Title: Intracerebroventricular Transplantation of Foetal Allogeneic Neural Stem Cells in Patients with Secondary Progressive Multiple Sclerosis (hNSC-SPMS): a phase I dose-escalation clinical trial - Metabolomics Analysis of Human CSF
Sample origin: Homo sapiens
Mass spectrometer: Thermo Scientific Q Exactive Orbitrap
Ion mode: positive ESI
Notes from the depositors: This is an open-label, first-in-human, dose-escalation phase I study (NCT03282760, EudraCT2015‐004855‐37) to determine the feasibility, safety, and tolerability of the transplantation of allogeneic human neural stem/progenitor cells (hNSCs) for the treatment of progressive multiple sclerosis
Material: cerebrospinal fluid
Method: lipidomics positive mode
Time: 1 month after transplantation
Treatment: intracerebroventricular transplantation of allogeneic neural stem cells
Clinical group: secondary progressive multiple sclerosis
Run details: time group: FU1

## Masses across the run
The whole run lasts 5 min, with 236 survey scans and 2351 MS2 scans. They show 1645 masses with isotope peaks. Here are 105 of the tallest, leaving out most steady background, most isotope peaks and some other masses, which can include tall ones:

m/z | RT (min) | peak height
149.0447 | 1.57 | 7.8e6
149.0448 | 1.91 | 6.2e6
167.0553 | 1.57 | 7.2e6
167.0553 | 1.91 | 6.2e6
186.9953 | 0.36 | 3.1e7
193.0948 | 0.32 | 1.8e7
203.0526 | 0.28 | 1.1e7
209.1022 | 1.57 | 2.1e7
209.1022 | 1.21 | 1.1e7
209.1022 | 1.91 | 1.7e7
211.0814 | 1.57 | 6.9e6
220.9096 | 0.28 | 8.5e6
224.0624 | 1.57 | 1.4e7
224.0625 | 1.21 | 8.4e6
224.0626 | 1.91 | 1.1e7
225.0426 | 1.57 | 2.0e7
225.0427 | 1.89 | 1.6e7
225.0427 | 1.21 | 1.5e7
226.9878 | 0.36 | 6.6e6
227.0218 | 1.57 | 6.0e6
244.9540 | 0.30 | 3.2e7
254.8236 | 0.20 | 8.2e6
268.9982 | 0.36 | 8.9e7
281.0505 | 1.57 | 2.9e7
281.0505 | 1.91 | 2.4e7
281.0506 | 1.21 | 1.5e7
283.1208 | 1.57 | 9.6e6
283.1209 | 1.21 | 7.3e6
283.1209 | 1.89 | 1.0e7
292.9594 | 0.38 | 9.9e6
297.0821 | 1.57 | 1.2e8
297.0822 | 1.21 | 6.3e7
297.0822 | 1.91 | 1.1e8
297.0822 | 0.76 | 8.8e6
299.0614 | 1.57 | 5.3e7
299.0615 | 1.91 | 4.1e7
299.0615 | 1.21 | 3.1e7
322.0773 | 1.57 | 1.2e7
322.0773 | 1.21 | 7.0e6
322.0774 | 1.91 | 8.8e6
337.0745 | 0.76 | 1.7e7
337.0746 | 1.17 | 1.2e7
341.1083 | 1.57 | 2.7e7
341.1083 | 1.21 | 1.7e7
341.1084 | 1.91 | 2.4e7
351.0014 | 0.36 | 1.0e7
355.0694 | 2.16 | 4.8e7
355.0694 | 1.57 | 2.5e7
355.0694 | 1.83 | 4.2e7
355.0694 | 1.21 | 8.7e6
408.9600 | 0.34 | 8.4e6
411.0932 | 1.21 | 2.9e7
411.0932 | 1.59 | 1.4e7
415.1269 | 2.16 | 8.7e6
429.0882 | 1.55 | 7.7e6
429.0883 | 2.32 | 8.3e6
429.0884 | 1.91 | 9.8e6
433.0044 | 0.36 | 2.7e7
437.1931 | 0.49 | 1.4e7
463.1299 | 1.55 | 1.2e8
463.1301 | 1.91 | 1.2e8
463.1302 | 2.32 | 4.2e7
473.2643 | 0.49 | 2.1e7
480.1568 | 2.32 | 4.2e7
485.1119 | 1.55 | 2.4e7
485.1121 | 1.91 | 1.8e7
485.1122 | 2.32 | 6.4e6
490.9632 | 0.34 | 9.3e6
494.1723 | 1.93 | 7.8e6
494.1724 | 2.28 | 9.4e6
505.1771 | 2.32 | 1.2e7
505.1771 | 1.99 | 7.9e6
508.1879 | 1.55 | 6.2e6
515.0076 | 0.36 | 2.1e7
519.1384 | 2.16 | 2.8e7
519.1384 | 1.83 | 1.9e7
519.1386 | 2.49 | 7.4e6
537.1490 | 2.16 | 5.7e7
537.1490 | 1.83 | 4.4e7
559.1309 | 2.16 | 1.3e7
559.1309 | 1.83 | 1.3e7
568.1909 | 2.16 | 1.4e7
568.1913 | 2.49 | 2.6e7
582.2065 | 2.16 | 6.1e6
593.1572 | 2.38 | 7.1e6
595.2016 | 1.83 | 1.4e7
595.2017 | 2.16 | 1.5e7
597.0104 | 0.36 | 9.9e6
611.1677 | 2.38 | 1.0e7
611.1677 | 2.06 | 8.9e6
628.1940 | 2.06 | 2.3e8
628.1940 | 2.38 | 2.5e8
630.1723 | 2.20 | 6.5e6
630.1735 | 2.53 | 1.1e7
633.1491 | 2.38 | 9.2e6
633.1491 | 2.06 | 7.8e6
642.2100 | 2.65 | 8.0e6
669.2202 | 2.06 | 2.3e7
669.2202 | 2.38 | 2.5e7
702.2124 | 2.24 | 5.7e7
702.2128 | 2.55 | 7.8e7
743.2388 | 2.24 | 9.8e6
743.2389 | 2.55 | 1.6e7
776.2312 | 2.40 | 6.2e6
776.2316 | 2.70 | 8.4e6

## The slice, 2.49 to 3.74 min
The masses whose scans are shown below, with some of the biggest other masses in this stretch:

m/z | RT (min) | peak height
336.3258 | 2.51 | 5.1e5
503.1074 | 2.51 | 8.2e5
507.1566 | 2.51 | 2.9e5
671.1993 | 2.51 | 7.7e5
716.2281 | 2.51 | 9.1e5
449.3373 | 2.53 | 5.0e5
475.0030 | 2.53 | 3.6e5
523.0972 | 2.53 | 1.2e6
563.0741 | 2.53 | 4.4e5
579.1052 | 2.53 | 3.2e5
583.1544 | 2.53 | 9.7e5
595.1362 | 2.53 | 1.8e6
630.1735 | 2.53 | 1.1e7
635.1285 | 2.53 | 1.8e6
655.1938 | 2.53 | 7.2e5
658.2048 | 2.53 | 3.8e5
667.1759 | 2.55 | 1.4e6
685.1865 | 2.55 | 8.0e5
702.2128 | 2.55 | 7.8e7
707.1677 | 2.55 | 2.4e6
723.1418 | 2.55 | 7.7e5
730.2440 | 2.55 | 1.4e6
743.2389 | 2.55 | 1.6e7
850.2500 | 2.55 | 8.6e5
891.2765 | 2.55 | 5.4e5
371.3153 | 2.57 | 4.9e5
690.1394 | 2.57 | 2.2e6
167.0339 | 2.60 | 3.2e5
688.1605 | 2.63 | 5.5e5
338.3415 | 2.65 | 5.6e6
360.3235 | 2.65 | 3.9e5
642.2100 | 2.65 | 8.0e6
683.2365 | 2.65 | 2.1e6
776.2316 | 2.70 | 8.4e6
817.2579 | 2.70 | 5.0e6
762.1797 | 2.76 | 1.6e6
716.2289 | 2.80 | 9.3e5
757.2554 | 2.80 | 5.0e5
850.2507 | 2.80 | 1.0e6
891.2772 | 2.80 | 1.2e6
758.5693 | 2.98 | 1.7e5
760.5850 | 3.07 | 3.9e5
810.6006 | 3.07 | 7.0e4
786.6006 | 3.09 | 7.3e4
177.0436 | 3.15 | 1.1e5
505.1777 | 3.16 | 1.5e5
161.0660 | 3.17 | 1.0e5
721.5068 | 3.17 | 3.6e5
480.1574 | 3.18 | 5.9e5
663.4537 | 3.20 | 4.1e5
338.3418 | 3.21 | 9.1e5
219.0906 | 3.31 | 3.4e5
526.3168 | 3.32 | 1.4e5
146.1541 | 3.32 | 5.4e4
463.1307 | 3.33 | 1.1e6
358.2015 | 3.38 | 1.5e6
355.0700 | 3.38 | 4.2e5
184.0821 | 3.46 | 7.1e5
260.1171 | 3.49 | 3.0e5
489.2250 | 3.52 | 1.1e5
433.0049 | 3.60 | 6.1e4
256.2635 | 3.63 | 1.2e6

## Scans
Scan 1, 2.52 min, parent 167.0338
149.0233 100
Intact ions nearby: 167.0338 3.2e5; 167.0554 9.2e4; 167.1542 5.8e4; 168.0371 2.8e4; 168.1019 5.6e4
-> Composition C8H7O4+; not identified further. Estimated probability 1.00.
Annotated peaks: 149.0233 C8H5O3+ (loss of H2O)

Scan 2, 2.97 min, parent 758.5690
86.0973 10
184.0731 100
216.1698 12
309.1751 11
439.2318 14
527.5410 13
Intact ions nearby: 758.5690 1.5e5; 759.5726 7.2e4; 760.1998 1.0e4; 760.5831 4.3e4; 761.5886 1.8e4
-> [M+H]+ of PC 34:2, C42H80NO8P (rule-based lipid annotation). Sum composition; the individual chains are not resolved.
Annotated peaks: 86.0973 C5H12N+; 184.0731 C5H15NO4P+; 309.1751 C20H23NO2+•; 527.5410 C34H71O3+

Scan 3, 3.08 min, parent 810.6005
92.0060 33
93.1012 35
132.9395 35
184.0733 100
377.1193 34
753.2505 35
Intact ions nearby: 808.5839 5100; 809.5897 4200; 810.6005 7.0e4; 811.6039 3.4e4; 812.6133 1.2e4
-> PC 38:4, C46H84NO8P, [M+H]+; phosphatidylcholine by its class-specific fragments. Sum composition; the individual chains are not resolved.
Annotated peaks: 184.0733 C5H15NO4P+

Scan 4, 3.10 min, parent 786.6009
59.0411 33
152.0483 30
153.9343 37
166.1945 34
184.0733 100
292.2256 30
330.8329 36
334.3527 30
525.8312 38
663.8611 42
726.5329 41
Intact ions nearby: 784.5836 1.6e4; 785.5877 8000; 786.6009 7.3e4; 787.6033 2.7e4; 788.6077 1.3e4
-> [M+H]+ of PC 36:2, C44H84NO8P (rule-based lipid annotation). Sum composition; the individual chains are not resolved.
Annotated peaks: 152.0483 C4H11NO3P+; 184.0733 C5H15NO4P+

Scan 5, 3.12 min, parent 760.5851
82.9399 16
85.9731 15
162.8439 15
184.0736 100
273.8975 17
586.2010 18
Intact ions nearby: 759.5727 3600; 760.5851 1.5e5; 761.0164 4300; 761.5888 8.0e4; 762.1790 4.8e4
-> Fragments are those of a phosphatidylcholine. Mass fits PC 34:1, C42H82NO8P, as [M+H]+. Sum composition; the individual chains are not resolved.
Annotated peaks: 184.0736 C5H15NO4P+

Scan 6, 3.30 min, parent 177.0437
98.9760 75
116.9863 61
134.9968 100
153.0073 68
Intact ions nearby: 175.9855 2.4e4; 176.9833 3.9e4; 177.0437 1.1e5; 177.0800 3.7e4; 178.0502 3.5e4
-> Reads as calcium adduct ion (CaC5H13O4+). Estimated probability 0.96. The spectrum may be mixed.

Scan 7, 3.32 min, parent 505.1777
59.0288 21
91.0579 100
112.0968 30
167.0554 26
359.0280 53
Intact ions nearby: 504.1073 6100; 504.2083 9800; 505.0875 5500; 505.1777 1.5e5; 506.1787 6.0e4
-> Reads as siloxane background ion. This scan alone may not settle the call. Estimated probability 0.93.

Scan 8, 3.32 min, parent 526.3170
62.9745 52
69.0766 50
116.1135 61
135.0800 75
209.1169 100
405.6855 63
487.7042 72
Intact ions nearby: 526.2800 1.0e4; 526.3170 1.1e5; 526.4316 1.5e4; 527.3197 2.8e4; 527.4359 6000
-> Best ion formula, uncertain: C31H44NO6+. This scan alone may not settle the call. Much of the strong signal is not assigned to this ion.

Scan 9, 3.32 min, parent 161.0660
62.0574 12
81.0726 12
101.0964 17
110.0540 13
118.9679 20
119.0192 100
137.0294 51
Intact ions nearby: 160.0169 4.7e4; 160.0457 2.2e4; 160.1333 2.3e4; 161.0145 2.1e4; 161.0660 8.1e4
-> Reads as magnesium adduct ion (MgC5H13O4+). This scan alone may not settle the call. Estimated probability 0.79.

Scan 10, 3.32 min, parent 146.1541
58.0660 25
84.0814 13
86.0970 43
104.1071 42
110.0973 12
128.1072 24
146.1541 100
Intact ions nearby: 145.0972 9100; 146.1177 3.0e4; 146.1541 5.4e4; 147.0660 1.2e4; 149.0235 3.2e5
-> C8H20NO+; most likely C8H19NO as [M+H]+. No structure assigned. Estimated probability 0.74.
Annotated peaks: 58.0660 C3H8N+ (loss of C5H12O); 84.0814 C5H10N+; 86.0970 C5H12N+ (loss of C3H8O); 104.1071 C5H14NO+ (loss of C3H6); 146.1541 C8H20NO+ precursor

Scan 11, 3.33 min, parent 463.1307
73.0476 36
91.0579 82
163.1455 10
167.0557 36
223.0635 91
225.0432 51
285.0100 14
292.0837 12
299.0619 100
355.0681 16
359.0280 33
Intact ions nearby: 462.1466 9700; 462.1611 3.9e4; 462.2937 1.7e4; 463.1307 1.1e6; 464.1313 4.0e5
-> Reads as siloxane background ion. Estimated probability 0.90.

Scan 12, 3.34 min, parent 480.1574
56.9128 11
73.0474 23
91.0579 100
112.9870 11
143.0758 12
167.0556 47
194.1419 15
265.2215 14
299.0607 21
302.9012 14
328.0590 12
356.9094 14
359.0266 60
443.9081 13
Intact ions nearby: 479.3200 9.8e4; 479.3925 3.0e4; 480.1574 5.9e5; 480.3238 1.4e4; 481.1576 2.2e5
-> Reads as siloxane background ion. Estimated probability 0.95.

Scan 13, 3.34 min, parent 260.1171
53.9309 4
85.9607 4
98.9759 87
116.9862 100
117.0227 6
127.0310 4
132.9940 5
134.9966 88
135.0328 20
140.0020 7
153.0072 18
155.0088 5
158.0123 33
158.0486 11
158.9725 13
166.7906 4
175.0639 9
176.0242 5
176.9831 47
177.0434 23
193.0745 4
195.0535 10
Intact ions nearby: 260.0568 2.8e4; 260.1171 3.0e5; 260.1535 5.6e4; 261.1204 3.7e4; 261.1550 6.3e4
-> Reads as calcium adduct ion (CaC10H22NO4+). Estimated probability 0.93.

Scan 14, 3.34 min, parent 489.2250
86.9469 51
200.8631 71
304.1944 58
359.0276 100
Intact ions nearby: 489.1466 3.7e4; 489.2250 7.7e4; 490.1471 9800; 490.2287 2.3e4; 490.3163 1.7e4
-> Composition C28H34NaO6+; not identified further. Another ion of the same compound would help confirm this. Much of the strong signal is not assigned to this ion.

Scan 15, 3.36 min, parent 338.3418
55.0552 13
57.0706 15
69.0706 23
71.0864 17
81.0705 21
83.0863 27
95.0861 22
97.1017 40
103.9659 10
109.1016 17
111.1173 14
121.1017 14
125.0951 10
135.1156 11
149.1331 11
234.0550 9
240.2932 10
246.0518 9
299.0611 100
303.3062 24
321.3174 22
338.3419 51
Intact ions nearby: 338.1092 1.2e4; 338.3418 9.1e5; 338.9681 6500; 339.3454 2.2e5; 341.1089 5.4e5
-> Composition C22H44NO+; not identified further. Estimated probability 1.00. Likely class: Fatty Acyls.
Annotated peaks: 55.0552 C4H7+; 57.0706 C4H9+; 69.0706 C5H9+; 71.0864 C5H11+; 81.0705 C6H9+; 83.0863 C6H11+; 95.0861 C7H11+; 97.1017 C7H13+; 109.1016 C8H13+; 111.1173 C8H15+; 121.1017 C9H13+; 149.1331 C11H17+; 303.3062 C22H39+ (loss of H2O + NH3); 321.3174 C22H41O+ (loss of NH3); 338.3419 C22H44NO+ precursor

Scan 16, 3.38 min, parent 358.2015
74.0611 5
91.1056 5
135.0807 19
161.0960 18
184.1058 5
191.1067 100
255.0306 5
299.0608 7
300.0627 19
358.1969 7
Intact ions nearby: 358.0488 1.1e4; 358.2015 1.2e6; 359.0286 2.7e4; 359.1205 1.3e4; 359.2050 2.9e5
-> [M+NH4]+ of C21H24O4, probably Bisphenol A diglycidyl ether, CC(C)(c1ccc(OCC2CO2)cc1)c1ccc(OCC2CO2)cc1. Estimated probability 0.87.
Ranked candidates for C21H24O4 [M+NH4]+: Bisphenol A diglycidyl ether, CC(C)(c1ccc(OCC2CO2)cc1)c1ccc(OCC2CO2)cc1, p=0.87; something else, p=0.13
Annotated peaks: 135.0807 C9H11O+; 161.0960 C11H13O+; 191.1067 C12H15O2+ (piece *C(C)(C)c1ccc(OCC2CO2)cc1)

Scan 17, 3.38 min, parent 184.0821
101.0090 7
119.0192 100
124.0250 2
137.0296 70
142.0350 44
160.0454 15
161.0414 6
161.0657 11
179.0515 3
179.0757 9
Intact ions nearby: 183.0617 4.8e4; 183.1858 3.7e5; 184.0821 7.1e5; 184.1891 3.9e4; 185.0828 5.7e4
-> Reads as magnesium adduct ion (MgC7H14NO3+). Estimated probability 0.67.

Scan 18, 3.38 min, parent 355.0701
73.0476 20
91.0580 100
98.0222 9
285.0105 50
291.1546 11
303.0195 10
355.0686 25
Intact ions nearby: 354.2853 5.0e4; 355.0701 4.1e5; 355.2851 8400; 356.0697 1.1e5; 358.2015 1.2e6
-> Reads as siloxane background ion. Estimated probability 0.95.

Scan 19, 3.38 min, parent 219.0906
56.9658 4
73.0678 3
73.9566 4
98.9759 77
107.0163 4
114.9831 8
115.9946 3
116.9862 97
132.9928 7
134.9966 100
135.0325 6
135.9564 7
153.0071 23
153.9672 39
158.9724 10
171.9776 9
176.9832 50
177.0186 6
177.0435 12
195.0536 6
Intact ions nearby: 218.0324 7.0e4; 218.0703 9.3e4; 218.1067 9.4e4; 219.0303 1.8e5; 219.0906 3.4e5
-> Reads as calcium adduct ion (CaC8H19O4+). Estimated probability 0.91. The spectrum may be mixed.

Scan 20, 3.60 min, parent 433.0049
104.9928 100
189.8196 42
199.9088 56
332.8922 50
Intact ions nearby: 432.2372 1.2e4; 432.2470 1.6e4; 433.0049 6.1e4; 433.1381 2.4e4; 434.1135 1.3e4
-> Reads as inorganic or metal-containing ion. Estimated probability 0.65.

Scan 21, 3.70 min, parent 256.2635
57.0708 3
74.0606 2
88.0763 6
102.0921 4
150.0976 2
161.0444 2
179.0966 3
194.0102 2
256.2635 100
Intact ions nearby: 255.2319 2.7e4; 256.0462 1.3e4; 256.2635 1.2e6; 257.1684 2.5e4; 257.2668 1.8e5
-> [M+H]+ of C16H33NO; a weak lead is Palmitamide, CCCCCCCCCCCCCCCC(N)=O or something close to it. Estimated probability 0.61.
Annotated peaks: 57.0708 C4H9+; 74.0606 C3H8NO+; 88.0763 C4H10NO+; 102.0921 C5H12NO+; 256.2635 C16H34NO+ precursor

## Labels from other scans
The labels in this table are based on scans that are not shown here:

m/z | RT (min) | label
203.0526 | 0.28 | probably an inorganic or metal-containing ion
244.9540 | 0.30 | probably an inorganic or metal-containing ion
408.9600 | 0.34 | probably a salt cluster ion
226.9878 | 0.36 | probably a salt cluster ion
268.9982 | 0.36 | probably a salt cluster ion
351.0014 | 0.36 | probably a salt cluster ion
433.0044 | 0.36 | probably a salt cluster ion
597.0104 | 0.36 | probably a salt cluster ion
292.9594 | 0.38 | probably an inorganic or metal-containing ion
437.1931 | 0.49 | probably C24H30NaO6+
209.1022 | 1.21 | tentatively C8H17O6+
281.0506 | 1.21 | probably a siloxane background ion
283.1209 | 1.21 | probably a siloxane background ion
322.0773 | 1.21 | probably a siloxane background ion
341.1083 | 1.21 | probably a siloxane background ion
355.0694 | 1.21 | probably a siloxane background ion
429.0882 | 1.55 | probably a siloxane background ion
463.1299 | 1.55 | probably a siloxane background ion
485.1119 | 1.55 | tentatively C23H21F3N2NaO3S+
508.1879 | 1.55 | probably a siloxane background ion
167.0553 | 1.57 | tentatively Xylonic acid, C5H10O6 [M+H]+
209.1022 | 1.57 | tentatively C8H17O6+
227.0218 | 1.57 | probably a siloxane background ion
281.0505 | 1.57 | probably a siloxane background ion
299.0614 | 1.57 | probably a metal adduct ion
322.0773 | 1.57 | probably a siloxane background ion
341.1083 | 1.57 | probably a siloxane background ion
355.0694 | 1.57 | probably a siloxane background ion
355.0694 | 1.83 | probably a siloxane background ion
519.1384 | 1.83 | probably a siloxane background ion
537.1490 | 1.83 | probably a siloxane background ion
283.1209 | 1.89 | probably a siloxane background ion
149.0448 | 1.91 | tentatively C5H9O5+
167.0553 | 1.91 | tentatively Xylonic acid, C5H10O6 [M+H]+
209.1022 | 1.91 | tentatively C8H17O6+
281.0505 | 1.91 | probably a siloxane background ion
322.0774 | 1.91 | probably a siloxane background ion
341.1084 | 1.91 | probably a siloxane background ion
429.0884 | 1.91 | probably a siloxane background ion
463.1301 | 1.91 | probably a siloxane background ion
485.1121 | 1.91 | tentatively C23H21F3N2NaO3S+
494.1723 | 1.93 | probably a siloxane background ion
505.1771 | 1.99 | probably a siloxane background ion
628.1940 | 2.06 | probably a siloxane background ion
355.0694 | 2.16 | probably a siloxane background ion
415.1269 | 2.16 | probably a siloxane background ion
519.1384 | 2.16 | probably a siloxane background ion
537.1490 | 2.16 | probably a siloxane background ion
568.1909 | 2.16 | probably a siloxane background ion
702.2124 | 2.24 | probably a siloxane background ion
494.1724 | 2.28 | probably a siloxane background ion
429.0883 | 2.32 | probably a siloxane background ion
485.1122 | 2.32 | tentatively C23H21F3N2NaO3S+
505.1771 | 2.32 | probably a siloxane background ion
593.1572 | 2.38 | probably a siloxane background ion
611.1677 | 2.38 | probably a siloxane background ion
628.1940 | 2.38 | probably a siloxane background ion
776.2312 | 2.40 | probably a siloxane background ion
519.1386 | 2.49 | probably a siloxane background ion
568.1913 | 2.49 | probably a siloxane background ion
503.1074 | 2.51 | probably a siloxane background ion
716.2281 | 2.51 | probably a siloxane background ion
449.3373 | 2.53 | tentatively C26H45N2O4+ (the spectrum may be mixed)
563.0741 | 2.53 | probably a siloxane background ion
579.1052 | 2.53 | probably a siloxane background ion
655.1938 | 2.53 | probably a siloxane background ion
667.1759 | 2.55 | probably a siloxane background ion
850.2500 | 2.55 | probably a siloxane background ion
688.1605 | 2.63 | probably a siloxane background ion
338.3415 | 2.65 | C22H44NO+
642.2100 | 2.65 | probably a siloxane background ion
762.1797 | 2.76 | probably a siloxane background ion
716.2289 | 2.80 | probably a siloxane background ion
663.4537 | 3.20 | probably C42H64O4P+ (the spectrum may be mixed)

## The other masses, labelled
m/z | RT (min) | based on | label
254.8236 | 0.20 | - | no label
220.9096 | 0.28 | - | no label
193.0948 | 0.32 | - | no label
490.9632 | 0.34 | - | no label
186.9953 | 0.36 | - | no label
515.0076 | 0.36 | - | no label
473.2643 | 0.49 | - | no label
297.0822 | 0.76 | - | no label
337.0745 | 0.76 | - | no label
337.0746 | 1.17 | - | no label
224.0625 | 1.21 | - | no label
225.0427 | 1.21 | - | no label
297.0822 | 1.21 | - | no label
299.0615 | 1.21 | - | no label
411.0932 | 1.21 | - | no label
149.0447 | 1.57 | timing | probably [M+H-H2O]+ of the molecule that gives 167.0553 (tentatively Xylonic acid)
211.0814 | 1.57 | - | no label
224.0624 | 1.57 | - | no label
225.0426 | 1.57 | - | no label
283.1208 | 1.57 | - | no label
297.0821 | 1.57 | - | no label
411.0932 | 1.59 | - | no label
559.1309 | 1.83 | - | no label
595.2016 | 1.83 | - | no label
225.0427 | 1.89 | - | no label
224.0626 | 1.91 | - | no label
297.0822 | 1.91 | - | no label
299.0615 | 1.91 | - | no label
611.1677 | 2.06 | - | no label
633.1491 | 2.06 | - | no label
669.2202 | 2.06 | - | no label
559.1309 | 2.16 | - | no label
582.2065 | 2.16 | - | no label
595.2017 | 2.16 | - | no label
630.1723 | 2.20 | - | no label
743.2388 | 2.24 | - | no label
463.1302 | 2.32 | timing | probably [M+H]+ of the molecule that gives 485.1122 (tentatively C23H21F3N2O3S)
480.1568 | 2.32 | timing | probably [M+NH4]+ of the molecule that gives 485.1122 (tentatively C23H21F3N2O3S)
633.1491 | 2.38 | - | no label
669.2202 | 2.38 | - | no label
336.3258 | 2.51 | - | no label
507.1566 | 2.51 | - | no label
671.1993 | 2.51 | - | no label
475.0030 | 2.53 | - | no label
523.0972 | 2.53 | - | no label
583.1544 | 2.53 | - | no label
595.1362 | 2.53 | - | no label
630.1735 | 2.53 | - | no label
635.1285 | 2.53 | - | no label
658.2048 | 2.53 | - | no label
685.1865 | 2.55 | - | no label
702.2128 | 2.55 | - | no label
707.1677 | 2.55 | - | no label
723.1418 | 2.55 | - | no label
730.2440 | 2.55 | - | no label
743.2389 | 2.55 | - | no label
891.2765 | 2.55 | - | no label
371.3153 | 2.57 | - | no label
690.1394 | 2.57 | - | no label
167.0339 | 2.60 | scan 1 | C8H7O4+
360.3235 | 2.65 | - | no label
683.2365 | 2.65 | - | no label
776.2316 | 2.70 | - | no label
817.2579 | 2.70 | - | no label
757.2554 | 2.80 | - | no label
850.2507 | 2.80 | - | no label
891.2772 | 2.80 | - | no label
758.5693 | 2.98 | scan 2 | PC 34:2, C42H80NO8P [M+H]+
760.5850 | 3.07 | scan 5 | PC 34:1, C42H82NO8P [M+H]+
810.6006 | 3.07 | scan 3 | PC 38:4, C46H84NO8P [M+H]+
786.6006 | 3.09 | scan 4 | PC 36:2, C44H84NO8P [M+H]+
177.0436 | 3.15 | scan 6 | probably a calcium adduct ion
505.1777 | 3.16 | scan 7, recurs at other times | probably a siloxane background ion (perhaps background, or a peak's tail)
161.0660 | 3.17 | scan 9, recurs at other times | probably a magnesium adduct ion (perhaps background, or a peak's tail)
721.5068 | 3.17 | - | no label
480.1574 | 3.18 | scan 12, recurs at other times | probably a siloxane background ion (perhaps background, or a peak's tail)
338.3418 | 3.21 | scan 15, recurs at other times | C22H44NO+ (perhaps background, or a peak's tail)
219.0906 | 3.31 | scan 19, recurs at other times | probably a calcium adduct ion (perhaps background, or a peak's tail)
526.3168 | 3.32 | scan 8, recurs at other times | tentatively C31H44NO6+ (the spectrum may be mixed) (perhaps background, or a peak's tail)
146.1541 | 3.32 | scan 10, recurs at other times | probably C8H19NO [M+H]+ (perhaps background, or a peak's tail)
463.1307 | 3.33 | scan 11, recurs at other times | probably a siloxane background ion (perhaps background, or a peak's tail)
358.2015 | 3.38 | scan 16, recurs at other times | likely Bisphenol A diglycidyl ether, C21H24O4 [M+NH4]+, usually a lab contaminant (perhaps background, or a peak's tail)
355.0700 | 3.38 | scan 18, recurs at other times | probably a siloxane background ion (perhaps background, or a peak's tail)
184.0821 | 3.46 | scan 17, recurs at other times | probably a magnesium adduct ion (perhaps background, or a peak's tail)
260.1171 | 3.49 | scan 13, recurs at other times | probably a calcium adduct ion (perhaps background, or a peak's tail)
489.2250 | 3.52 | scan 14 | probably C28H34NaO6+ (the spectrum may be mixed)
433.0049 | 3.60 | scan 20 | probably an inorganic or metal-containing ion
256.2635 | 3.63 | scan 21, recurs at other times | tentatively Palmitamide or an isomer, C16H33NO [M+H]+, usually a lab contaminant (perhaps background, or a peak's tail)

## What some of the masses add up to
- At 1.57 min, 2 masses probably come from one molecule, tentatively Xylonic acid (C5H10O6): 167.0553 [M+H]+ and 149.0447 [M+H-H2O]+.
- At 2.32 min, 3 masses probably come from one molecule, C23H21F3N2O3S: 485.1122 [M+Na]+, 463.1302 [M+H]+ and 480.1568 [M+NH4]+.